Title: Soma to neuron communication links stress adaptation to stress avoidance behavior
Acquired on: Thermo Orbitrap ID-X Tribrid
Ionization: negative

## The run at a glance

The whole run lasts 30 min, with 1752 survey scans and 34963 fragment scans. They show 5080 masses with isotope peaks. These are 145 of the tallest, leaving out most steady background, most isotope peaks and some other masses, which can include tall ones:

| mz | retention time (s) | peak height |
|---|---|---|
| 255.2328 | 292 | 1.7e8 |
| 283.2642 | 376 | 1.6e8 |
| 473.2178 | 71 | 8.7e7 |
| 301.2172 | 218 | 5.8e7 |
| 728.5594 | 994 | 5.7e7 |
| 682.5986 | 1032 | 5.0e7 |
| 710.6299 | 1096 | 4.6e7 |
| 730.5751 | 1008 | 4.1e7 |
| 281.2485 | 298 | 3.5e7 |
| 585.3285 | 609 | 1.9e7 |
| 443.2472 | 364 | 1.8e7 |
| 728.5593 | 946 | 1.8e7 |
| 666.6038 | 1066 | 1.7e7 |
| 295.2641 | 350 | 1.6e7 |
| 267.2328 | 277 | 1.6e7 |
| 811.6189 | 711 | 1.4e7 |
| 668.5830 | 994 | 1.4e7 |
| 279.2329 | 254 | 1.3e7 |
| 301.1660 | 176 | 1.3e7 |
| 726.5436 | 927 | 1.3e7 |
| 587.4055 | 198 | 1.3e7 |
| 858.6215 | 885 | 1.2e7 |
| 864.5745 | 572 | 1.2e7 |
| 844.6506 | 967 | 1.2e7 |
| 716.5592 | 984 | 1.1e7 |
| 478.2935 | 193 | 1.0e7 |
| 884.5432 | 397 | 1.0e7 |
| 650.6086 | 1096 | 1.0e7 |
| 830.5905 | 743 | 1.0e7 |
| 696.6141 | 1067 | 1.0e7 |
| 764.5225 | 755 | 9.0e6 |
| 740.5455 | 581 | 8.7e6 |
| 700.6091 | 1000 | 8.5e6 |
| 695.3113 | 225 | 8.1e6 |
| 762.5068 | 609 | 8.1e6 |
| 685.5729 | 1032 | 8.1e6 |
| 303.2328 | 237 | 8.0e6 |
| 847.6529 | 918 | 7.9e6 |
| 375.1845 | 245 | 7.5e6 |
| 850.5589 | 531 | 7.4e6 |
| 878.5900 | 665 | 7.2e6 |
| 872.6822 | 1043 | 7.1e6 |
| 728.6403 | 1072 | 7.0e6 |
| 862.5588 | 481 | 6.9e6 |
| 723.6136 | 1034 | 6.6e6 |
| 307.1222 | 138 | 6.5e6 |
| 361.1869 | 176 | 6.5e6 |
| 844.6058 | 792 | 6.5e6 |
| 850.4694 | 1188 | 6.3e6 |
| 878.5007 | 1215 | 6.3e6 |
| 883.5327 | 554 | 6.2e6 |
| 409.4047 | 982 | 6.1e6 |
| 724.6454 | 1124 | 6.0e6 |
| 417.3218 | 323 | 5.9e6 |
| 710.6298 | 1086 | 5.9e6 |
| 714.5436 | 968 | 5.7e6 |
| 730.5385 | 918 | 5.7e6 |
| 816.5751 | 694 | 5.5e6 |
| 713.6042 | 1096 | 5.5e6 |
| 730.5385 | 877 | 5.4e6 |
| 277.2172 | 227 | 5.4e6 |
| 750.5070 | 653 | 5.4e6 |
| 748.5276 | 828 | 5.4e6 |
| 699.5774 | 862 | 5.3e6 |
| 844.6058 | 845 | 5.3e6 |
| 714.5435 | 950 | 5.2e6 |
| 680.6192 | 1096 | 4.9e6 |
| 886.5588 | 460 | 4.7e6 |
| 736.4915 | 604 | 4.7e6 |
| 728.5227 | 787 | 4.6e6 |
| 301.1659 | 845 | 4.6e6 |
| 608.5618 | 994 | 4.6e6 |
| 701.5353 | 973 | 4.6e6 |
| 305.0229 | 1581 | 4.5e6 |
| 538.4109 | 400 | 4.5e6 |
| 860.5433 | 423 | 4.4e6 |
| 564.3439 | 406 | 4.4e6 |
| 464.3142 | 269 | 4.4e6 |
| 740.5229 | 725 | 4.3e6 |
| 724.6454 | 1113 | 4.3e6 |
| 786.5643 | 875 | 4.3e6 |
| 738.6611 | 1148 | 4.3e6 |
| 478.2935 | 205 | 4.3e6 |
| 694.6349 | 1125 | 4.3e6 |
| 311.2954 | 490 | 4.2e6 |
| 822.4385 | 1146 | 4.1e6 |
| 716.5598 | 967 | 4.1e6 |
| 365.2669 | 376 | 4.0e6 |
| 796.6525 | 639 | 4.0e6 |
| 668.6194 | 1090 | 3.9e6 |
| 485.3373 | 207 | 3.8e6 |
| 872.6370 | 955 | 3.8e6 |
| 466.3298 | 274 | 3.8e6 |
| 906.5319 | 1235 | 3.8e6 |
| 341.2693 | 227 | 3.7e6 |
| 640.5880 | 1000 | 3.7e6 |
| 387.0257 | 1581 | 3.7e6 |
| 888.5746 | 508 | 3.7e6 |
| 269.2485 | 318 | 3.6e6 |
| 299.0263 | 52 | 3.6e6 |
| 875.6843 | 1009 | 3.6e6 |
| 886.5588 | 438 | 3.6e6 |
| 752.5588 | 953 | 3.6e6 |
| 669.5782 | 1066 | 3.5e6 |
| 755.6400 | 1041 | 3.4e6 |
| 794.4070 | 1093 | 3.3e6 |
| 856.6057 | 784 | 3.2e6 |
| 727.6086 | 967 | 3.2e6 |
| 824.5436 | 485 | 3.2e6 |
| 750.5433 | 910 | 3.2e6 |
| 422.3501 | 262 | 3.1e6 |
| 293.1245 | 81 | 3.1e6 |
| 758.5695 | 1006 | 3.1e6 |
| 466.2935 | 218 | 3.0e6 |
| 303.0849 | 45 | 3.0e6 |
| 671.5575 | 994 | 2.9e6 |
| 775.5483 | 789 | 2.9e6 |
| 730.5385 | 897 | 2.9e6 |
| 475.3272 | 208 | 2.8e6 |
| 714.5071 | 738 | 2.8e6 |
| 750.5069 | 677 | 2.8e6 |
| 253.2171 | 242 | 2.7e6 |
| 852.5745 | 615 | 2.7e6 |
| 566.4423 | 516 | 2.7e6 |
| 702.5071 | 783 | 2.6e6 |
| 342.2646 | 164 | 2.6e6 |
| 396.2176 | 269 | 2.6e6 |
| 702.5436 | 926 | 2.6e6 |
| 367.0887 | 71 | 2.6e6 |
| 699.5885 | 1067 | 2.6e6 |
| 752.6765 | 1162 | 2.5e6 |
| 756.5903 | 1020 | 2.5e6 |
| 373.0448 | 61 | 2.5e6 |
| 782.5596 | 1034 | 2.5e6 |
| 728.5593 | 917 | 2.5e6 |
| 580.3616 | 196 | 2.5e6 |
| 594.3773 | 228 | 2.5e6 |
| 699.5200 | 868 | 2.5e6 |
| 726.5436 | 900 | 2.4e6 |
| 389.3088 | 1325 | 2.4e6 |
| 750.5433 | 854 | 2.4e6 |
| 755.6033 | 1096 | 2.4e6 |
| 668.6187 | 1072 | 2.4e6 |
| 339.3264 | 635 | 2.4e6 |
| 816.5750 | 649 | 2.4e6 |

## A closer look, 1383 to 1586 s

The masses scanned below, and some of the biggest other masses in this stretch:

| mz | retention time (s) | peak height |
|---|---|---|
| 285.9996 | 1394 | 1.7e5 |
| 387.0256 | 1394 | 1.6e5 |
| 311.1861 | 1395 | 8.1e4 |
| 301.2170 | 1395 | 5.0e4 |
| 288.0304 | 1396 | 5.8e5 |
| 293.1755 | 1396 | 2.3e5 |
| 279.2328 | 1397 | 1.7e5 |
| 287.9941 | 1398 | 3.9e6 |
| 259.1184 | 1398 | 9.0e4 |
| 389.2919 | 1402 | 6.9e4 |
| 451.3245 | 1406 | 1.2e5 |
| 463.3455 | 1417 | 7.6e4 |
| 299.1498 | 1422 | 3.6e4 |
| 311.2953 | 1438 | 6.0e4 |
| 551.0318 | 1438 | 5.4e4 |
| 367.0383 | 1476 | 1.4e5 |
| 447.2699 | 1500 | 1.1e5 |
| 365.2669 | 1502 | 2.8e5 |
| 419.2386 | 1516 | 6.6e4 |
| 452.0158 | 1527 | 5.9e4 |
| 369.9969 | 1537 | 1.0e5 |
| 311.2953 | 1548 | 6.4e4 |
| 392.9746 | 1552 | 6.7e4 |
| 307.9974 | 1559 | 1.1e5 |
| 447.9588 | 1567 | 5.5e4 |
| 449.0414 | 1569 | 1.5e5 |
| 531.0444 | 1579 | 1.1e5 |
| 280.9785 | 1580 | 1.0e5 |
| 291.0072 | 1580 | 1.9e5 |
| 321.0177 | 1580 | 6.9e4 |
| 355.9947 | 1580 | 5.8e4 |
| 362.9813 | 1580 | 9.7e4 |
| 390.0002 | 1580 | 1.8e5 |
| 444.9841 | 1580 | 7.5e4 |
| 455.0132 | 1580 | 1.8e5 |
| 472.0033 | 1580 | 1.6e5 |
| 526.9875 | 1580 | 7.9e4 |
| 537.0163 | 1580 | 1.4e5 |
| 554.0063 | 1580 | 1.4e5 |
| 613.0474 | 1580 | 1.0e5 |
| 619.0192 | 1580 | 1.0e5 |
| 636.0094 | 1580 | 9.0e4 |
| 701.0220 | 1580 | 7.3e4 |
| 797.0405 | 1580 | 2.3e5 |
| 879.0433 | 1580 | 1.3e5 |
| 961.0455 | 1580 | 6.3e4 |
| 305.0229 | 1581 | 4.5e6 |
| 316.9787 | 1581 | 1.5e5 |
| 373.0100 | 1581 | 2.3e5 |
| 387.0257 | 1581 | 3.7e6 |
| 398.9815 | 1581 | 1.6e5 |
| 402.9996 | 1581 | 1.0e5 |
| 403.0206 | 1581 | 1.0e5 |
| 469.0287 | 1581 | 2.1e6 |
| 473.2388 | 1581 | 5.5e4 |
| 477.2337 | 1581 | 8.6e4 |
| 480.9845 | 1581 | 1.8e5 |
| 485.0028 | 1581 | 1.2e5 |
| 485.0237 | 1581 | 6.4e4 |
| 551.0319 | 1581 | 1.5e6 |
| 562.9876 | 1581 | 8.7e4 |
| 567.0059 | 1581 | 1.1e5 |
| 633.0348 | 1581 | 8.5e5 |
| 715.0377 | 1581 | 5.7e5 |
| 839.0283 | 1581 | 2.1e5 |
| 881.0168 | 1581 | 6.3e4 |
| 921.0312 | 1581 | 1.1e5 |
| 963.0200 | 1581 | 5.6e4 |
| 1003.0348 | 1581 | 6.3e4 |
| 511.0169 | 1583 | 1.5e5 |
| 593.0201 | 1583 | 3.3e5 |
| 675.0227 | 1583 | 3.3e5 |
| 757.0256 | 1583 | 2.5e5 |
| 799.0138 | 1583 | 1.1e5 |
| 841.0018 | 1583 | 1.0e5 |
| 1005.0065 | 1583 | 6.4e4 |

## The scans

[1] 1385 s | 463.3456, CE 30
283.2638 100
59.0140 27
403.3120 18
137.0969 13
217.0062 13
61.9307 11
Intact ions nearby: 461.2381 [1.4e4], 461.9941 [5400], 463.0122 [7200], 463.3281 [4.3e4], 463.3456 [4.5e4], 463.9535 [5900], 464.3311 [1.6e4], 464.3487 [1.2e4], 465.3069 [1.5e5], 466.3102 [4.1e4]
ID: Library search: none. Candidate ion formulas, none certain: C25H51O5S- 0.31; C27H48N2O2P- 0.09. The spectrum may be mixed.

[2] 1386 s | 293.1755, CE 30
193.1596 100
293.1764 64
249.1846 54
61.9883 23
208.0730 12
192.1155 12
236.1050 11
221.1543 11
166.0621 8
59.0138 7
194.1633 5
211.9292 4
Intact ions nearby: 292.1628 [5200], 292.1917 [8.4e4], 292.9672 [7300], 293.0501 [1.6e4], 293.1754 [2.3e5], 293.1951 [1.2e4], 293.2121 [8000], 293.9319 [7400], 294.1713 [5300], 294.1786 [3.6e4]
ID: The ion is C17H25O4-. A better scan would help confirm this.
Peaks:
  59.0138 C2H3O2-
  192.1155 C12H16O2-•
  193.1596 C13H21O-
  221.1543 C14H21O2-
  236.1050 C13H16O4-•
  293.1764 C17H25O4- (precursor)

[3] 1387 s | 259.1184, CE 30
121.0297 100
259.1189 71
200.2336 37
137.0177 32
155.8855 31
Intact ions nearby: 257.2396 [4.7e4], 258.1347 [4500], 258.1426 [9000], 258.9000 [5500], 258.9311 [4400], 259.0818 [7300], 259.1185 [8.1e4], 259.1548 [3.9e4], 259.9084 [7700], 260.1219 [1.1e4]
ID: Tentative composition C12H19O6-.

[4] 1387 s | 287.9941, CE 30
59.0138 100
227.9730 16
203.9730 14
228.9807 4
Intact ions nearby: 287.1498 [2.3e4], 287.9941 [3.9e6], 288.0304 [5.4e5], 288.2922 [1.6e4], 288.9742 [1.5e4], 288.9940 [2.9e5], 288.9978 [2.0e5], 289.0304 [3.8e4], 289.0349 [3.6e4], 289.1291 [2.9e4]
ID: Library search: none. Candidate ion formulas, none certain: C8H8N3O5P2- 0.68. Top candidate: [M-H]- of C8H9N3O5P2. If C8H8N3O5P2-: fragment formulas: 227.9730 C6H4N3O3P2-, 203.9730 C4H4N3O3P2-, 59.0138 C2H3O2-. Mass differences fit C2H4O2 to 227.9730.

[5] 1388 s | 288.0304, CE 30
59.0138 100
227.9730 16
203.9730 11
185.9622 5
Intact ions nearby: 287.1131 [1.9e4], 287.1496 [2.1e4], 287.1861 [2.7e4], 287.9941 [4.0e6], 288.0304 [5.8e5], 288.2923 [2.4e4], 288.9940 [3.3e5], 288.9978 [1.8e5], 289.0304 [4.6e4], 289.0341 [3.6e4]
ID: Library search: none. Candidate ion formulas, none certain: C7H15NO7PS- 0.11. The spectrum may be mixed.

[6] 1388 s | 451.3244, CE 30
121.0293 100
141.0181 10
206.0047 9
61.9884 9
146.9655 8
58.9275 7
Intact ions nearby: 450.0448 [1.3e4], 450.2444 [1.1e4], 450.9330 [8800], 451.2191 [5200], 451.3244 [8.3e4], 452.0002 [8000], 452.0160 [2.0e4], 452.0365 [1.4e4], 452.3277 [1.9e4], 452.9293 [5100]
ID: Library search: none. Candidate ion formulas, none certain: C27H47O3S- 0.41.

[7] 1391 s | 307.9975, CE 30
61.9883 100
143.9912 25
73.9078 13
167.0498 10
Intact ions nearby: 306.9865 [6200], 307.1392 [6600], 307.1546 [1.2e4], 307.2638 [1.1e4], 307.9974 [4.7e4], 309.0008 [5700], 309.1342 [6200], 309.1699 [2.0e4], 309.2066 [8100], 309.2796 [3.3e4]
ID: Reads as salt cluster ion (C6H9NO9Na3-).

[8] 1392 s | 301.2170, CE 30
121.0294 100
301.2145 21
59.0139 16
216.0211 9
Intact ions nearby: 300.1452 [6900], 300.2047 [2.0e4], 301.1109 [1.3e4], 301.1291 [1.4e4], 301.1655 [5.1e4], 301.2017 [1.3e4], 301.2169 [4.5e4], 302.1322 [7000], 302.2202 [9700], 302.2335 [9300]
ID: C20H29O2-; most likely C20H30O2 as [M-H]-. No structure assigned. The spectrum may be mixed.
Peaks:
  59.0139 C2H3O2-
  121.0294 C7H5O2-
  301.2145 C20H29O2- (precursor)

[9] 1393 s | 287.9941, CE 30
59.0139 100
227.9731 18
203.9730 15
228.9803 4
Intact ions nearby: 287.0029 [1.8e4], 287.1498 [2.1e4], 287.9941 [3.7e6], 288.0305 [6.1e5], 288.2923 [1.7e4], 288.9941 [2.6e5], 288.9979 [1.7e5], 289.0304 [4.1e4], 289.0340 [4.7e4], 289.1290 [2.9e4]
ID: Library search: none. Candidate ion formulas, none certain: C8H8N3O5P2- 0.64. Top candidate: [M-H]- of C8H9N3O5P2. If C8H8N3O5P2-: assigned product ions: 227.9731 C6H4N3O3P2-, 203.9730 C4H4N3O3P2-, 59.0139 C2H3O2-. Mass differences fit C2H4O2 to 227.9731.

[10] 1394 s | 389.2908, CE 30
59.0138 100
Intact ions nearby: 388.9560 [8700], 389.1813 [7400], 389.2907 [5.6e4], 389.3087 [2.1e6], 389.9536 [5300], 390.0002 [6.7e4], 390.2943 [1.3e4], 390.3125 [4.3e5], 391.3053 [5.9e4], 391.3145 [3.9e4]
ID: Tentative composition C21H41O6-. The spectrum may be mixed.
Peaks:
  59.0138 C2H3O2-

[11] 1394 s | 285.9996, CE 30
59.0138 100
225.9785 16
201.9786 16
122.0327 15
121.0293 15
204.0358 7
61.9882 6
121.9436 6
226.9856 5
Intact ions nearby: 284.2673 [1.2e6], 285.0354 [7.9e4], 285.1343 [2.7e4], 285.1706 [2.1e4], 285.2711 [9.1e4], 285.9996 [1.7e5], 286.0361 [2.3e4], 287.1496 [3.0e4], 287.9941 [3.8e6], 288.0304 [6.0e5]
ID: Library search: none. Candidate ion formulas, none certain: C6H10ClN3O6P- 0.12; C7H10Cl2N3O5- 0.10. Mass differences fit C2H4O2 to 225.9785.

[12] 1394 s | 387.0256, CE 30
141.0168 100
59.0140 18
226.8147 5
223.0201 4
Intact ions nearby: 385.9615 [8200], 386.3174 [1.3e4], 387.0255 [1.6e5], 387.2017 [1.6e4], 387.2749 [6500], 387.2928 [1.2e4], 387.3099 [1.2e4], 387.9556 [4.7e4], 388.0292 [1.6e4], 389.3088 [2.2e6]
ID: Reads as salt cluster ion (C10H15O10Na4-).

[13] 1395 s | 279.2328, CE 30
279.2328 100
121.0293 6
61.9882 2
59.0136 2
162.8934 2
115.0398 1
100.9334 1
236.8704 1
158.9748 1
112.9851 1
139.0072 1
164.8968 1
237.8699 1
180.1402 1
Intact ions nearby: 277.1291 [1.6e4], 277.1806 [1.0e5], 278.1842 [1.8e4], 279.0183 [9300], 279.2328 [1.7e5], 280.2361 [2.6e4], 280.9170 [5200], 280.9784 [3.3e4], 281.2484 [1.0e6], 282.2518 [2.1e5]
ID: The ion is C18H31O2-.

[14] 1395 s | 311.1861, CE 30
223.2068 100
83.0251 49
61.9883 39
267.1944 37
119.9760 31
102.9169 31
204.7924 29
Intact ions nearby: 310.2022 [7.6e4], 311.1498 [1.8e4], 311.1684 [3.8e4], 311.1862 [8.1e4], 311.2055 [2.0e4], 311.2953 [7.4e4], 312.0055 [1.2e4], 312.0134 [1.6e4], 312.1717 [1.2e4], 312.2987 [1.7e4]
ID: Tentative composition C17H27O5-. A better scan would help confirm this. The spectrum may be mixed.

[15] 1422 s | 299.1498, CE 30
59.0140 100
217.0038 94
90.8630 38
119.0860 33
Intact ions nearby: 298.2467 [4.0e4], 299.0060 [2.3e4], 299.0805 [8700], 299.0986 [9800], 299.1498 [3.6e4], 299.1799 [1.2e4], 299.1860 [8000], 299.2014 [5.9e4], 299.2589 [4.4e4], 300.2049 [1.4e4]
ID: Tentative composition C15H23O6-. The spectrum may be mixed.
Peaks:
  59.0140 C2H3O2-
  119.0860 C9H11-

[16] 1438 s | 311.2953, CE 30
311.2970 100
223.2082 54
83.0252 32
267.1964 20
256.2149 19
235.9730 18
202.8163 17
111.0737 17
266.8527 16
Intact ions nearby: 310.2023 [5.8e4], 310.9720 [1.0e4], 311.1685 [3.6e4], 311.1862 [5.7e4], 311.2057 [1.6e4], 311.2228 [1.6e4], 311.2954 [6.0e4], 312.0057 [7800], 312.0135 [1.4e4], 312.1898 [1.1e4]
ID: The ion is C20H39O2-. A better scan would help confirm this. The spectrum may be mixed.

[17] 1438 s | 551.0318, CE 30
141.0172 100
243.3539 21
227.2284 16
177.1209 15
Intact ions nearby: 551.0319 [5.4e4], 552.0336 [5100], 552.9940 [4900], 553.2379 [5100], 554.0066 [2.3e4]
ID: Reads as salt cluster ion (C14H21O14Na6-). A better scan would help confirm this.

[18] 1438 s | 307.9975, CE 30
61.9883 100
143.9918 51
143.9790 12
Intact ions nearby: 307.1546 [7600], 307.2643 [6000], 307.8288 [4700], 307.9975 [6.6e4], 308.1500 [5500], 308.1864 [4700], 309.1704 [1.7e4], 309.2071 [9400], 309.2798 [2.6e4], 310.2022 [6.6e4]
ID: Reads as salt cluster ion (C6H9NO9Na3-).

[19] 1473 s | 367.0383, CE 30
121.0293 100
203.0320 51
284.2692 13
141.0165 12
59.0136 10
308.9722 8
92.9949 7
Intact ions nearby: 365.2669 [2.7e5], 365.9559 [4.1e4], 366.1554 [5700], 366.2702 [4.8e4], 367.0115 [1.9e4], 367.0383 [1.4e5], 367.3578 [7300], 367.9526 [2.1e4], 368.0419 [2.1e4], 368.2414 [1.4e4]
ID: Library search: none. Candidate ion formulas, none certain: C10H15N4O7S2- 0.11.

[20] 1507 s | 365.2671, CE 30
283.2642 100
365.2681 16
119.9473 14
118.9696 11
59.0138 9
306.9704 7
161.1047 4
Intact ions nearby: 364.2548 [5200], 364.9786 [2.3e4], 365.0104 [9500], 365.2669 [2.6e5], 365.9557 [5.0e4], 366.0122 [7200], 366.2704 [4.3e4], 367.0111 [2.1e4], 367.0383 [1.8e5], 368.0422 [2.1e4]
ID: Tentative composition C20H38NaO4-. This ion alone may not settle the call.
Peaks:
  59.0138 C2H3O2-
  283.2642 C18H35O2-
  365.2681 C20H38NaO4- (precursor)

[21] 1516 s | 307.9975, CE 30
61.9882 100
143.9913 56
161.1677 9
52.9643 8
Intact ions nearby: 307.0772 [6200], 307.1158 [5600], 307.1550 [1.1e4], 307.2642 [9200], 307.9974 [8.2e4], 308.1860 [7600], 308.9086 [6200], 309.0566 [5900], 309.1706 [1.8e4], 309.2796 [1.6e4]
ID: Reads as salt cluster ion (C6H9NO9Na3-).

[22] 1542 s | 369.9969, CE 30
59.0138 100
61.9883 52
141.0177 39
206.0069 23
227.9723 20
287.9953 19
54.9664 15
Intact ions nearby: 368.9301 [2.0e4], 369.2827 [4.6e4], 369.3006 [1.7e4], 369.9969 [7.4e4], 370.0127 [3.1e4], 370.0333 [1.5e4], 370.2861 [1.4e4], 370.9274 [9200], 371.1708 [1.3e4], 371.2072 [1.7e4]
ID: Reads as magnesium adduct ion (MgC16H9NO6Cl-). The spectrum may be mixed.

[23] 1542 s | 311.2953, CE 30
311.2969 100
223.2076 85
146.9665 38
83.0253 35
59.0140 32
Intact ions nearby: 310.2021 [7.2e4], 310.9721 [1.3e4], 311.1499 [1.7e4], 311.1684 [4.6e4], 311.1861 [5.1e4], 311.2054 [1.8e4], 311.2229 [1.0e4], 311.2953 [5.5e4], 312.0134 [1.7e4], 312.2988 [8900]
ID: Tentative composition C20H39O2-. The spectrum may be mixed.
Peaks:
  59.0140 C2H3O2-
  223.2076 C15H27O-
  311.2969 C20H39O2- (precursor)

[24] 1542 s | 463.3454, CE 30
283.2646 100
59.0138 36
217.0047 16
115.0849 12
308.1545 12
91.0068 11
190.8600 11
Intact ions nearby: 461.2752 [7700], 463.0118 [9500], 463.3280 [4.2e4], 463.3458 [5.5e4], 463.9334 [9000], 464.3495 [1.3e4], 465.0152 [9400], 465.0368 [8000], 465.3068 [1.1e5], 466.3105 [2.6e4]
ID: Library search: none. Candidate ion formulas, none certain: C25H51O5S- 0.23; C27H48N2O2P- 0.10. The spectrum may be mixed.

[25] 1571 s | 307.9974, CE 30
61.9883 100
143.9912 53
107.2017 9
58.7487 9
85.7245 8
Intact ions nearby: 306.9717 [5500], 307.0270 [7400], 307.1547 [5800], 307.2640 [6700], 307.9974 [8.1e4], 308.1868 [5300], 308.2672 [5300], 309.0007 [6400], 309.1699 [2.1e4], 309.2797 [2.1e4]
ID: Reads as salt cluster ion (C6H9NO9Na3-).

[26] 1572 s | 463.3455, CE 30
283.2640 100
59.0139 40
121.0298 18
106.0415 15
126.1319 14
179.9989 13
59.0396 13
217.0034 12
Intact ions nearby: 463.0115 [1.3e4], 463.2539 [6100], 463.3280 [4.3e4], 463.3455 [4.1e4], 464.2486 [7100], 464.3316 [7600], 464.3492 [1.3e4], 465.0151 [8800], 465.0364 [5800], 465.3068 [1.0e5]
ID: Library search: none. Candidate ion formulas, none certain: C25H51O5S- 0.22; C27H48N2O2P- 0.09. The spectrum may be mixed.

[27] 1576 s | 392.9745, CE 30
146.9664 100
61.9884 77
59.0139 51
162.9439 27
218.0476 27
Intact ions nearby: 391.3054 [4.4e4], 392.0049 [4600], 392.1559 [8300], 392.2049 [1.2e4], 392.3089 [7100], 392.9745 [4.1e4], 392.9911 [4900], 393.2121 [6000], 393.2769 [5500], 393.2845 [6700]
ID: Reads as salt cluster ion (C6H9N2O12Na4-). A better scan would help confirm this. The spectrum may be mixed.

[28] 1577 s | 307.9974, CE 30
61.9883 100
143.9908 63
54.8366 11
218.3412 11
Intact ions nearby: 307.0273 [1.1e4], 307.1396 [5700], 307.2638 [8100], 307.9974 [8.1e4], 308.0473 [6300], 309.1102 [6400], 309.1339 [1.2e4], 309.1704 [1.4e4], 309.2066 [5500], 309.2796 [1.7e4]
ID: Reads as salt cluster ion (C6H9NO9Na3-).

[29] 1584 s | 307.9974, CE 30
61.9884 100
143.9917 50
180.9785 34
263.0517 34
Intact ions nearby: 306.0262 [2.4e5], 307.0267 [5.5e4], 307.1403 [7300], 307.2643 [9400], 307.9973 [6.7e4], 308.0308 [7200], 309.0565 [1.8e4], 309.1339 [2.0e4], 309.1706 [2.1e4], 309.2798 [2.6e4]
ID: Reads as salt cluster ion (C6H9NO9Na3-). A better scan would help confirm this.

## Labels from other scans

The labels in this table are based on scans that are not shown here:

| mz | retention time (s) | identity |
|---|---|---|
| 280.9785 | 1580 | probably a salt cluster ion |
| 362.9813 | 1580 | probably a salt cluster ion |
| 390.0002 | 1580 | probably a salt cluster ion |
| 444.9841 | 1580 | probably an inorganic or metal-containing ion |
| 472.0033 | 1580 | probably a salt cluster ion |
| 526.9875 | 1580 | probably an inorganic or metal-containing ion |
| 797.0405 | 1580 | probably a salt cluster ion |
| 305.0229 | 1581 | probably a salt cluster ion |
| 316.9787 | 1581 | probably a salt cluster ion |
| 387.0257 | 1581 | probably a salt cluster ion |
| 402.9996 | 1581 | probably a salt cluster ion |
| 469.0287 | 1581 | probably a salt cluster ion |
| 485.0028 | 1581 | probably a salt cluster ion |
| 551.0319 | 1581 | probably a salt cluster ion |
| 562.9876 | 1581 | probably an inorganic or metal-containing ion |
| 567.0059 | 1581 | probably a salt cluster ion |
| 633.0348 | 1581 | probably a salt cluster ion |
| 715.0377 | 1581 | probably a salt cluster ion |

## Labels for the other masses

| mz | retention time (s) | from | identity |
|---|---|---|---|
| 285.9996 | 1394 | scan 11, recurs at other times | unknown (perhaps background, or a peak's tail) |
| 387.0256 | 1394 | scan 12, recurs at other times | probably a salt cluster ion (perhaps background, or a peak's tail) |
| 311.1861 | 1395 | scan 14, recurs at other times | tentatively C17H27O5- (the spectrum may be mixed) (perhaps background, or a peak's tail) |
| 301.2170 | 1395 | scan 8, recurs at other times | probably C20H30O2 [M-H]- (the spectrum may be mixed) (perhaps background, or a peak's tail) |
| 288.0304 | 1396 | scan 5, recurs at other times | unknown (perhaps background, or a peak's tail) |
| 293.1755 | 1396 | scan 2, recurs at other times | probably C17H25O4- (perhaps background, or a peak's tail) |
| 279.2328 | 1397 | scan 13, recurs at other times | probably C18H31O2- (perhaps background, or a peak's tail) |
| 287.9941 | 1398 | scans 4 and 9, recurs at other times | unknown (perhaps background, or a peak's tail) |
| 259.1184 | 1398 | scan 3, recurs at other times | tentatively C12H19O6- (perhaps background, or a peak's tail) |
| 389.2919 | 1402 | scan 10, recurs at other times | tentatively C21H41O6- (the spectrum may be mixed) (perhaps background, or a peak's tail) |
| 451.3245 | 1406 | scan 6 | unknown |
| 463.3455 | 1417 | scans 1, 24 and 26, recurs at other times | unknown (perhaps background, or a peak's tail) |
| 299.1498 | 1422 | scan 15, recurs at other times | tentatively C15H23O6- (the spectrum may be mixed) (perhaps background, or a peak's tail) |
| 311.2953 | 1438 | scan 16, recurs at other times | probably C20H39O2- (the spectrum may be mixed) (perhaps background, or a peak's tail) |
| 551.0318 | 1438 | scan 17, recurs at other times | probably a salt cluster ion (perhaps background, or a peak's tail) |
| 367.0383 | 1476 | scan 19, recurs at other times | unknown (perhaps background, or a peak's tail) |
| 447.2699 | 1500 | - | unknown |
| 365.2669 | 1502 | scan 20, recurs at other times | tentatively C20H38NaO4- (perhaps background, or a peak's tail) |
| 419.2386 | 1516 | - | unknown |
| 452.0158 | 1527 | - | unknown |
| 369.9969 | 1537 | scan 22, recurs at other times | probably a magnesium adduct ion (perhaps background, or a peak's tail) |
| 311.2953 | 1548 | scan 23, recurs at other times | tentatively C20H39O2- (the spectrum may be mixed) (perhaps background, or a peak's tail) |
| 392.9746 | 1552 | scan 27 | probably a salt cluster ion |
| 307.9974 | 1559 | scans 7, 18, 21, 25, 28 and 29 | probably a salt cluster ion |
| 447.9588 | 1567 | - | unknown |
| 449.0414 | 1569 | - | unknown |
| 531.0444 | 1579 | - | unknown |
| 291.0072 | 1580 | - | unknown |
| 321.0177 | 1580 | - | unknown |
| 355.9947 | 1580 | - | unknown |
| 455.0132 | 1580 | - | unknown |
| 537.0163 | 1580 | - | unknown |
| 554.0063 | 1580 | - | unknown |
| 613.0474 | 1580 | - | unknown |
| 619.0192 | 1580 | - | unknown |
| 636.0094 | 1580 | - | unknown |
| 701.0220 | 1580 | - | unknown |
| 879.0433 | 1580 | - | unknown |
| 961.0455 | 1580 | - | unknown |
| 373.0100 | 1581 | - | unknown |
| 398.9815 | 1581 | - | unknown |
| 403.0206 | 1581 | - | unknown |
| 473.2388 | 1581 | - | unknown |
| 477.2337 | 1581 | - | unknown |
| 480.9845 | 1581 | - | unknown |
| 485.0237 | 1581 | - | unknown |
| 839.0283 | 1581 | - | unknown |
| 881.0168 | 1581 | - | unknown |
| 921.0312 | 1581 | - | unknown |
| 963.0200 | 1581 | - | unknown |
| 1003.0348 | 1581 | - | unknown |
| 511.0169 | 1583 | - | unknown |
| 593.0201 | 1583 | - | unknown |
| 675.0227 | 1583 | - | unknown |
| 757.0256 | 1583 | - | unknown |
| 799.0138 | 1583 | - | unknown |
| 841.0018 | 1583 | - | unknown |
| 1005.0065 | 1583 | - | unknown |